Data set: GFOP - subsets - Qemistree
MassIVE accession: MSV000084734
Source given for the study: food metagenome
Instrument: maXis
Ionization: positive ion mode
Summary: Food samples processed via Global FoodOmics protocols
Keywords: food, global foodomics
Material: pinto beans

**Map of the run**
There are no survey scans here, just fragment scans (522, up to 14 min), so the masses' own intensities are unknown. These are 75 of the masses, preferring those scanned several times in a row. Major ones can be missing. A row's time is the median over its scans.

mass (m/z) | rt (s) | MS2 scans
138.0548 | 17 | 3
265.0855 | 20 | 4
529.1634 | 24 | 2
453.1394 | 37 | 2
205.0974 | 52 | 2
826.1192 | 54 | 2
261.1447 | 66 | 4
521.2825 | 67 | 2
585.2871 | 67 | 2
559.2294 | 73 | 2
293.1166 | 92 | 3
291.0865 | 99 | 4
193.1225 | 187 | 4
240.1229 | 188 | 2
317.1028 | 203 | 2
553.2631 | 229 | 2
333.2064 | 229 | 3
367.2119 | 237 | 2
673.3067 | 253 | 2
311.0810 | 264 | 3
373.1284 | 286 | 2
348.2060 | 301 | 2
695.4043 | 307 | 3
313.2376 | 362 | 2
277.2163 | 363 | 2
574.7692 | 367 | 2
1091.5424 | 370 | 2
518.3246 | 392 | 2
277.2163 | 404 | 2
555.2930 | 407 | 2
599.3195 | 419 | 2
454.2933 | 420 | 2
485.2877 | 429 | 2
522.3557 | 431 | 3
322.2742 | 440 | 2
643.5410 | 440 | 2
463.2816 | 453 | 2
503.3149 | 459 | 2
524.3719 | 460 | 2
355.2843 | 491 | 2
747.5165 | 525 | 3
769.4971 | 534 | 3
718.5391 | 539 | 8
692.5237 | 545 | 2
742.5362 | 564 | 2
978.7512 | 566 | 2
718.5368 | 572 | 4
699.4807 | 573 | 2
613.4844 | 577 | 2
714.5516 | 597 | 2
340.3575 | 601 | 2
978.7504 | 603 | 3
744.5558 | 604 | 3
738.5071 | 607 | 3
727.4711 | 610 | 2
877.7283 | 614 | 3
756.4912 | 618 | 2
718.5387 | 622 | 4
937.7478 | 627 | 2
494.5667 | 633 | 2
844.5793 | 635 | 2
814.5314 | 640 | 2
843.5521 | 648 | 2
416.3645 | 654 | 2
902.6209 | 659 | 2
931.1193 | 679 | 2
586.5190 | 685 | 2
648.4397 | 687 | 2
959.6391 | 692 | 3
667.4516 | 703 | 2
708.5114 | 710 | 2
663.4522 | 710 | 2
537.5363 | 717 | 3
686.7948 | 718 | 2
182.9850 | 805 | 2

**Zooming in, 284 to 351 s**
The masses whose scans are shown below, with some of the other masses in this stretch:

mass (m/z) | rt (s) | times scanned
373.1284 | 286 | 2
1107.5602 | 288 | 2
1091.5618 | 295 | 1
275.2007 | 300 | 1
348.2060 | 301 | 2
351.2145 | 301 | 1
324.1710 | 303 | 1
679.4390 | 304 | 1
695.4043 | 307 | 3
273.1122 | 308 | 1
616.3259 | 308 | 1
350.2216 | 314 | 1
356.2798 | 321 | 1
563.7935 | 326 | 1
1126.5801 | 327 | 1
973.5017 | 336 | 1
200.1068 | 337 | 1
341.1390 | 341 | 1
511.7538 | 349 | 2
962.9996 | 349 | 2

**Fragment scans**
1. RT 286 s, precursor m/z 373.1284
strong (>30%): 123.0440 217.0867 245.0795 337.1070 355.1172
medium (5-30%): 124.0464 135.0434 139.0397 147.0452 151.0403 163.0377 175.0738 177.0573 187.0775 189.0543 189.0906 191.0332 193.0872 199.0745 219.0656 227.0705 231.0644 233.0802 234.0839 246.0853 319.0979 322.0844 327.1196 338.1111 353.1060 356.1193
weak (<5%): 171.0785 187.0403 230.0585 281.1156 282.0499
Ion C20H21O7+, likely [M+H]+ of C20H20O7; structure open.
Peaks:
- 123.0440: C7H7O2+
- 135.0434: C8H7O2+
- 139.0397: C7H7O3+
- 189.0543: C11H9O3+
- 189.0906: C12H13O2+
- 191.0332: C10H7O4+
- 199.0745: C13H11O2+
- 217.0867: C13H13O3+
- 219.0656: C12H11O4+
- 227.0705: C14H11O3+
- 231.0644: C13H11O4+
- 233.0802: C13H13O4+
- 319.0979: C20H15O4+
- 337.1070: C20H17O5+
- 355.1172: C20H19O6+

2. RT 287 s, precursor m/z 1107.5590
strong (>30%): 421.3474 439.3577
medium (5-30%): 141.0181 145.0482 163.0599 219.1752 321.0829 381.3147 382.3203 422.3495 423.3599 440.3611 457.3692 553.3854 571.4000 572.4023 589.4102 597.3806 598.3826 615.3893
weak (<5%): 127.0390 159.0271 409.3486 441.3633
[M+H]+ of C53H86O24; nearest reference CC1(C)CC2C3=CCC4C5(C)CCC(OC6OC(C(=O)O)C(O)C(O)C6OC6OC(CO)C(O)C(O)C6O)C(C)(CO)C5CCC4(C)C3(C)CCC2(C)C(OC2OCC(O)C(OC3OC(CO)C(O)C(O)C3O)C2O)C1O, or a close isomer.
Peaks:
- 127.0390: C6H7O3+
- 141.0181: C6H5O4+
- 163.0599: C6H11O5+
- 219.1752: C15H23O+
- 321.0829: C12H17O10+
- 381.3147: C27H41O+
- 421.3474: C30H45O+
- 439.3577: C30H47O2+
- 457.3692: C30H49O3+
- 615.3893: C36H55O8+

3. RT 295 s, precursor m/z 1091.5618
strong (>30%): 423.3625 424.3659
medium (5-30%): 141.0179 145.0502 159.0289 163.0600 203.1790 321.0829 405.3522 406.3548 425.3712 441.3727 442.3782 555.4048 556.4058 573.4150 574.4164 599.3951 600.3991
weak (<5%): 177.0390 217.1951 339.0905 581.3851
Ion C53H87O23+, likely [M+H]+ of C53H86O23; structure open.
Chance of each structure for C53H86O23 [M+H]+:
- CC1(C)CC(OC2OCC(O)C(O)C2O)C2(C)CCC3(C)C(=CCC4C5(C)CCC(OC6OC(C(=O)O)C(O)C(O)C6OC6OC(CO)C(O)C(O)C6OC6OC(CO)C(O)C(O)C6O)C(C)(CO)C5CCC43C)C2C1 (in silico): 0.09
- CC1(C)CC2C3=CCC4C5(C)CCC(OC6OC(C(=O)O)C(O)C(O)C6OC6OC(CO)C(O)C(O)C6OC6OC(CO)C(O)C(O)C6O)C(C)(CO)C5CCC4(C)C3(C)CCC2(C)CC1OC1OCC(O)C(O)C1O: 0.08
- none of these: 0.83
Peaks:
- 141.0179: C6H5O4+
- 145.0502: C6H9O4+
- 159.0289: C6H7O5+
- 163.0600: C6H11O5+
- 177.0390: C6H9O6+
- 203.1790: C15H23+
- 217.1951: C16H25+
- 321.0829: C12H17O10+
- 405.3522: C30H45+
- 423.3625: C30H47O+
- 441.3727: C30H49O2+

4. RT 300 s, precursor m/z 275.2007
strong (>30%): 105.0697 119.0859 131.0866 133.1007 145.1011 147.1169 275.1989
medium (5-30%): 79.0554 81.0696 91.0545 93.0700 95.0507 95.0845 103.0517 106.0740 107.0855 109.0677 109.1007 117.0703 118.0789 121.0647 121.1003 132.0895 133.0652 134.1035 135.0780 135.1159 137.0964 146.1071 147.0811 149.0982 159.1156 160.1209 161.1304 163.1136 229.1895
Composition C18H27O2+; not identified further. Likely class: Fatty Acyls.
Peaks:
- 81.0696: C6H9+
- 91.0545: C7H7+
- 93.0700: C7H9+
- 105.0697: C8H9+
- 107.0855: C8H11+
- 109.1007: C8H13+
- 117.0703: C9H9+
- 119.0859: C9H11+
- 121.0647: C8H9O+
- 121.1003: C9H13+
- 131.0866: C10H11+
- 133.0652: C9H9O+
- 133.1007: C10H13+
- 135.1159: C10H15+
- 137.0964: C9H13O+
- 145.1011: C11H13+
- 147.0811: C10H11O+
- 147.1169: C11H15+
- 275.1989: C18H27O2+ (precursor)

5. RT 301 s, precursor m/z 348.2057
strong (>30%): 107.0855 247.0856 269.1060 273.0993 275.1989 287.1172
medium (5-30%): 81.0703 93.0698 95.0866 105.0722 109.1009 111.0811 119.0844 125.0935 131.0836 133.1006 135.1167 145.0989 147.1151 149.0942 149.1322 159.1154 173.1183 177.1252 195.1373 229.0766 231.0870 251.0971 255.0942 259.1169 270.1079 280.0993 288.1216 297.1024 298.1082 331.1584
Low-mass fragments fit 149.1322 C11H17+, 135.1167 C10H15+, 111.0811 C7H11O+, 109.1009 C8H13+, 107.0855 C8H11+, 93.0698 C7H9+, 81.0703 C6H9+.

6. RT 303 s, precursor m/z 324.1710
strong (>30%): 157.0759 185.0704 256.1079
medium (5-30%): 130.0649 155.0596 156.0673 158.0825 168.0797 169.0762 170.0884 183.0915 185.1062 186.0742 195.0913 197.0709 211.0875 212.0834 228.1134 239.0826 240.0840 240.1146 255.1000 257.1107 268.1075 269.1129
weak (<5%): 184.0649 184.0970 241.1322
Likely neoechinulin A, C=CC(C)(C)c1[nH]c2ccccc2c1C=C1NC(=O)C(C)NC1=O (C19H21N3O2, [M+H]+). Likely class: Carboxylic acids and derivatives.
Chance of each structure for C19H21N3O2 [M+H]+:
- neoechinulin A, C=CC(C)(C)c1[nH]c2ccccc2c1C=C1NC(=O)C(C)NC1=O: 0.87
- none of these: 0.13
Peaks:
- 130.0649: C9H8N+ indolylmethyl (quinolinium)
- 155.0596: C10H7N2+
- 156.0673: C10H8N2+•
- 157.0759: C10H9N2+
- 169.0762: C11H9N2+
- 183.0915: C12H11N2+
- 185.0704: C11H9N2O+
- 195.0913: C13H11N2+
- 197.0709: C12H9N2O+
- 211.0875: C13H11N2O+
- 228.1134: C13H14N3O+
- 239.0826: C14H11N2O2+
- 255.1000: C14H13N3O2+•
- 256.1079: C14H14N3O2+ (*c1[nH]c2ccccc2c1C=C1NC(=O)C(C)NC1=O)
- 268.1075: C15H14N3O2+

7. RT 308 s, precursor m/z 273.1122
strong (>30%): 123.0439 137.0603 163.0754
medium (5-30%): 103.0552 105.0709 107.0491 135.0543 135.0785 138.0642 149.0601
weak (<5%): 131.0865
Composition C16H17O4+; not identified further. Likely class: Isoflavonoids.
Peaks:
- 103.0552: C8H7+
- 105.0709: C8H9+
- 107.0491: C7H7O+
- 123.0439: C7H7O2+
- 131.0865: C10H11+
- 137.0603: C8H9O2+
- 149.0601: C9H9O2+
- 163.0754: C10H11O2+

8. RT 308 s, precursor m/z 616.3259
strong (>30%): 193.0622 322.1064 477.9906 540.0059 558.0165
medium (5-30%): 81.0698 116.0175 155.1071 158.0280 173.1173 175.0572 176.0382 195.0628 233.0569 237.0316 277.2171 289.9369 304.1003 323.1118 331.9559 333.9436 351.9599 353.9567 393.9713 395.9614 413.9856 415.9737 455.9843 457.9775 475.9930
Low-mass fragments fit 173.1173 C9H17O3+, 155.1071 C9H15O2+, 81.0698 C6H9+.

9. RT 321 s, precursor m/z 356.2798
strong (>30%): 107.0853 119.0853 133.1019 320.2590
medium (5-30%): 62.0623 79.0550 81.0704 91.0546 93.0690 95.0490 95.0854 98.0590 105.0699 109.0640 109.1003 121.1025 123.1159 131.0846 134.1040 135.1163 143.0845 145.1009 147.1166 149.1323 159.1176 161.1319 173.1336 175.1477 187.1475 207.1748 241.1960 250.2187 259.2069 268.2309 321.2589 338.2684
Ion C20H38NO4+, likely [M+H]+ of C20H37NO4; structure open.
Peaks:
- 79.0550: C6H7+
- 81.0704: C6H9+
- 91.0546: C7H7+
- 93.0690: C7H9+
- 95.0490: C6H7O+
- 95.0854: C7H11+
- 105.0699: C8H9+
- 107.0853: C8H11+
- 109.0640: C7H9O+
- 109.1003: C8H13+
- 119.0853: C9H11+
- 133.1019: C10H13+
- 135.1163: C10H15+
- 145.1009: C11H13+
- 147.1166: C11H15+
- 149.1323: C11H17+
- 159.1176: C12H15+
- 161.1319: C12H17+
- 175.1477: C13H19+
- 187.1475: C14H19+
- 207.1748: C14H23O+
- 241.1960: C18H25+
- 320.2590: C20H34NO2+
- 338.2684: C20H36NO3+

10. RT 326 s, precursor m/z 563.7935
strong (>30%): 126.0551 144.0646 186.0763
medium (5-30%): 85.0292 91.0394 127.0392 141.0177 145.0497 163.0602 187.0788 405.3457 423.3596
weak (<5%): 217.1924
Low-mass fragments fit 163.0602 C6H11O5+, 145.0497 C6H9O4+, 127.0392 C6H7O3+, 126.0551 C6H8NO2+, 91.0394 C3H7O3+.

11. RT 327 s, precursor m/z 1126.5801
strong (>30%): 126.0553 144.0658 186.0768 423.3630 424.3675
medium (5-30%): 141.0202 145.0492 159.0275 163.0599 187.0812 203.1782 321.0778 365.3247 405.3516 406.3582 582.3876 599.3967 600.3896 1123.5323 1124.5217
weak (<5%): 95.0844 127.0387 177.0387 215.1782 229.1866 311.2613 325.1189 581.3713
Low-mass fragments fit 144.0658 C6H10NO3+, 126.0553 C6H8NO2+.

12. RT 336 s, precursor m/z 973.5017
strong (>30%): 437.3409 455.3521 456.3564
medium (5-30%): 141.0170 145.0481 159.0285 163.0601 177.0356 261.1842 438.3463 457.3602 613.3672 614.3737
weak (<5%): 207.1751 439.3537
[M+H]+ of C48H76O20; a weak lead is CC1(C)CCC2(C(=O)OC3OC(CO)C(O)C(O)C3O)CCC3(C)C(=CCC4C5(C)CCC(OC6OC(C(=O)O)C(O)C(O)C6OC6OC(CO)C(O)C(O)C6O)C(C)(CO)C5CCC43C)C2C1 or something close to it.
Peaks:
- 159.0285: C6H7O5+
- 163.0601: C6H11O5+
- 207.1751: C14H23O+
- 261.1842: C17H25O2+
- 437.3409: C30H45O2+
- 455.3521: C30H47O3+

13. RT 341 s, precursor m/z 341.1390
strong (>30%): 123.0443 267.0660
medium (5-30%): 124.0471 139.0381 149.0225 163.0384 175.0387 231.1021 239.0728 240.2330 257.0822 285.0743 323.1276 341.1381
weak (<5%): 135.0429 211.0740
[M+H]+ of C20H20O5; a weak lead is 5-Deoxykievitone, CC(C)=CCc1c(O)ccc2c1OCC(c1ccc(O)cc1O)C2=O or something close to it. Likely class: Isoflavonoids.
Chance of each structure for C20H20O5 [M+H]+:
- 5-Deoxykievitone, CC(C)=CCc1c(O)ccc2c1OCC(c1ccc(O)cc1O)C2=O: 0.24
- CC(C)=CCc1c(O)ccc2c1OC(=O)C(c1ccc(O)cc1O)C2: 0.05
- 2'-hydroxyneobavaisoflavanone, CC(C)=CCc1c(O)ccc(C2COc3cc(O)ccc3C2=O)c1O: 0.04
- CC(C)=CCc1cc2c(cc1O)OCC(c1ccc(O)cc1O)C2=O: 0.03
- none of these: 0.64
Peaks:
- 123.0443: C7H7O2+
- 139.0381: C7H7O3+
- 149.0225: C8H5O3+
- 163.0384: C9H7O3+
- 175.0387: C10H7O3+
- 231.1021: C14H15O3+
- 267.0660: C16H11O4+
- 323.1276: C20H19O4+
- 341.1381: C20H21O5+ (precursor)

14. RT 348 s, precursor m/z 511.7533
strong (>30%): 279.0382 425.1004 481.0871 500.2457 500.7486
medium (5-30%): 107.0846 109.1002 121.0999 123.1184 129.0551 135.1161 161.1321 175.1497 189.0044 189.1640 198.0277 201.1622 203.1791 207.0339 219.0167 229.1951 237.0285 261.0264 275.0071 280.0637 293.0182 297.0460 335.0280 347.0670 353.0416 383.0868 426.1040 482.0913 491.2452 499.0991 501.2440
Low-mass fragments fit 161.1321 C12H17+, 129.0551 C6H9O3+.

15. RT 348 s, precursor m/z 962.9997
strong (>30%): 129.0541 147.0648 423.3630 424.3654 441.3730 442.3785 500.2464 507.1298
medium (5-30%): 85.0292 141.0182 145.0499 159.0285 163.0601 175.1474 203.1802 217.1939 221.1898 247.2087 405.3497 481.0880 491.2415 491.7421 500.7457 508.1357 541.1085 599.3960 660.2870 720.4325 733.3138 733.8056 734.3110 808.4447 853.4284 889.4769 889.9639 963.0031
Low-mass fragments fit 163.0601 C6H11O5+, 145.0499 C6H9O4+, 141.0182 C6H5O4+.

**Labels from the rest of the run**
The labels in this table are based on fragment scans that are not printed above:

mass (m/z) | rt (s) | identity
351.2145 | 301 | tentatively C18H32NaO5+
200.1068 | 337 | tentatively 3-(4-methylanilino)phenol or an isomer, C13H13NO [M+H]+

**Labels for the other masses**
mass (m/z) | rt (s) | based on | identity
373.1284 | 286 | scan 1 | probably C20H20O7 [M+H]+
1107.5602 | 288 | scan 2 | tentatively CC1(C)CC2C3=CCC4C5(C)CCC(OC6OC(C(=O)O)C(O)C(O)C6OC6OC(CO)C(O)C(O)C6O)C(C)(CO)C5CCC4(C)C3(C)CCC2(C)C(OC2OCC(O)C(OC3OC(CO)C(O)C(O)C3O)C2O)C1O or an isomer, C53H86O24 [M+H]+
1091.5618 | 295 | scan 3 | probably C53H86O23 [M+H]+
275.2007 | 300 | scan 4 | C18H27O2+
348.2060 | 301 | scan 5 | not assigned
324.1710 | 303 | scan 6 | likely neoechinulin A, C19H21N3O2 [M+H]+
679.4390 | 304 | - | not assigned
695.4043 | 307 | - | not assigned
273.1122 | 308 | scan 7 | C16H17O4+
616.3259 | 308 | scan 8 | not assigned
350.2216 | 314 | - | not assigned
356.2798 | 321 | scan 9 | probably C20H37NO4 [M+H]+
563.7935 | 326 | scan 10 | not assigned
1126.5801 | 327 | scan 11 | not assigned
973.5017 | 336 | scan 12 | tentatively CC1(C)CCC2(C(=O)OC3OC(CO)C(O)C(O)C3O)CCC3(C)C(=CCC4C5(C)CCC(OC6OC(C(=O)O)C(O)C(O)C6OC6OC(CO)C(O)C(O)C6O)C(C)(CO)C5CCC43C)C2C1 or an isomer, C48H76O20 [M+H]+
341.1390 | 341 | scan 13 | tentatively 5-Deoxykievitone or an isomer, C20H20O5 [M+H]+
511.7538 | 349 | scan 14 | not assigned
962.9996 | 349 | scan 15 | not assigned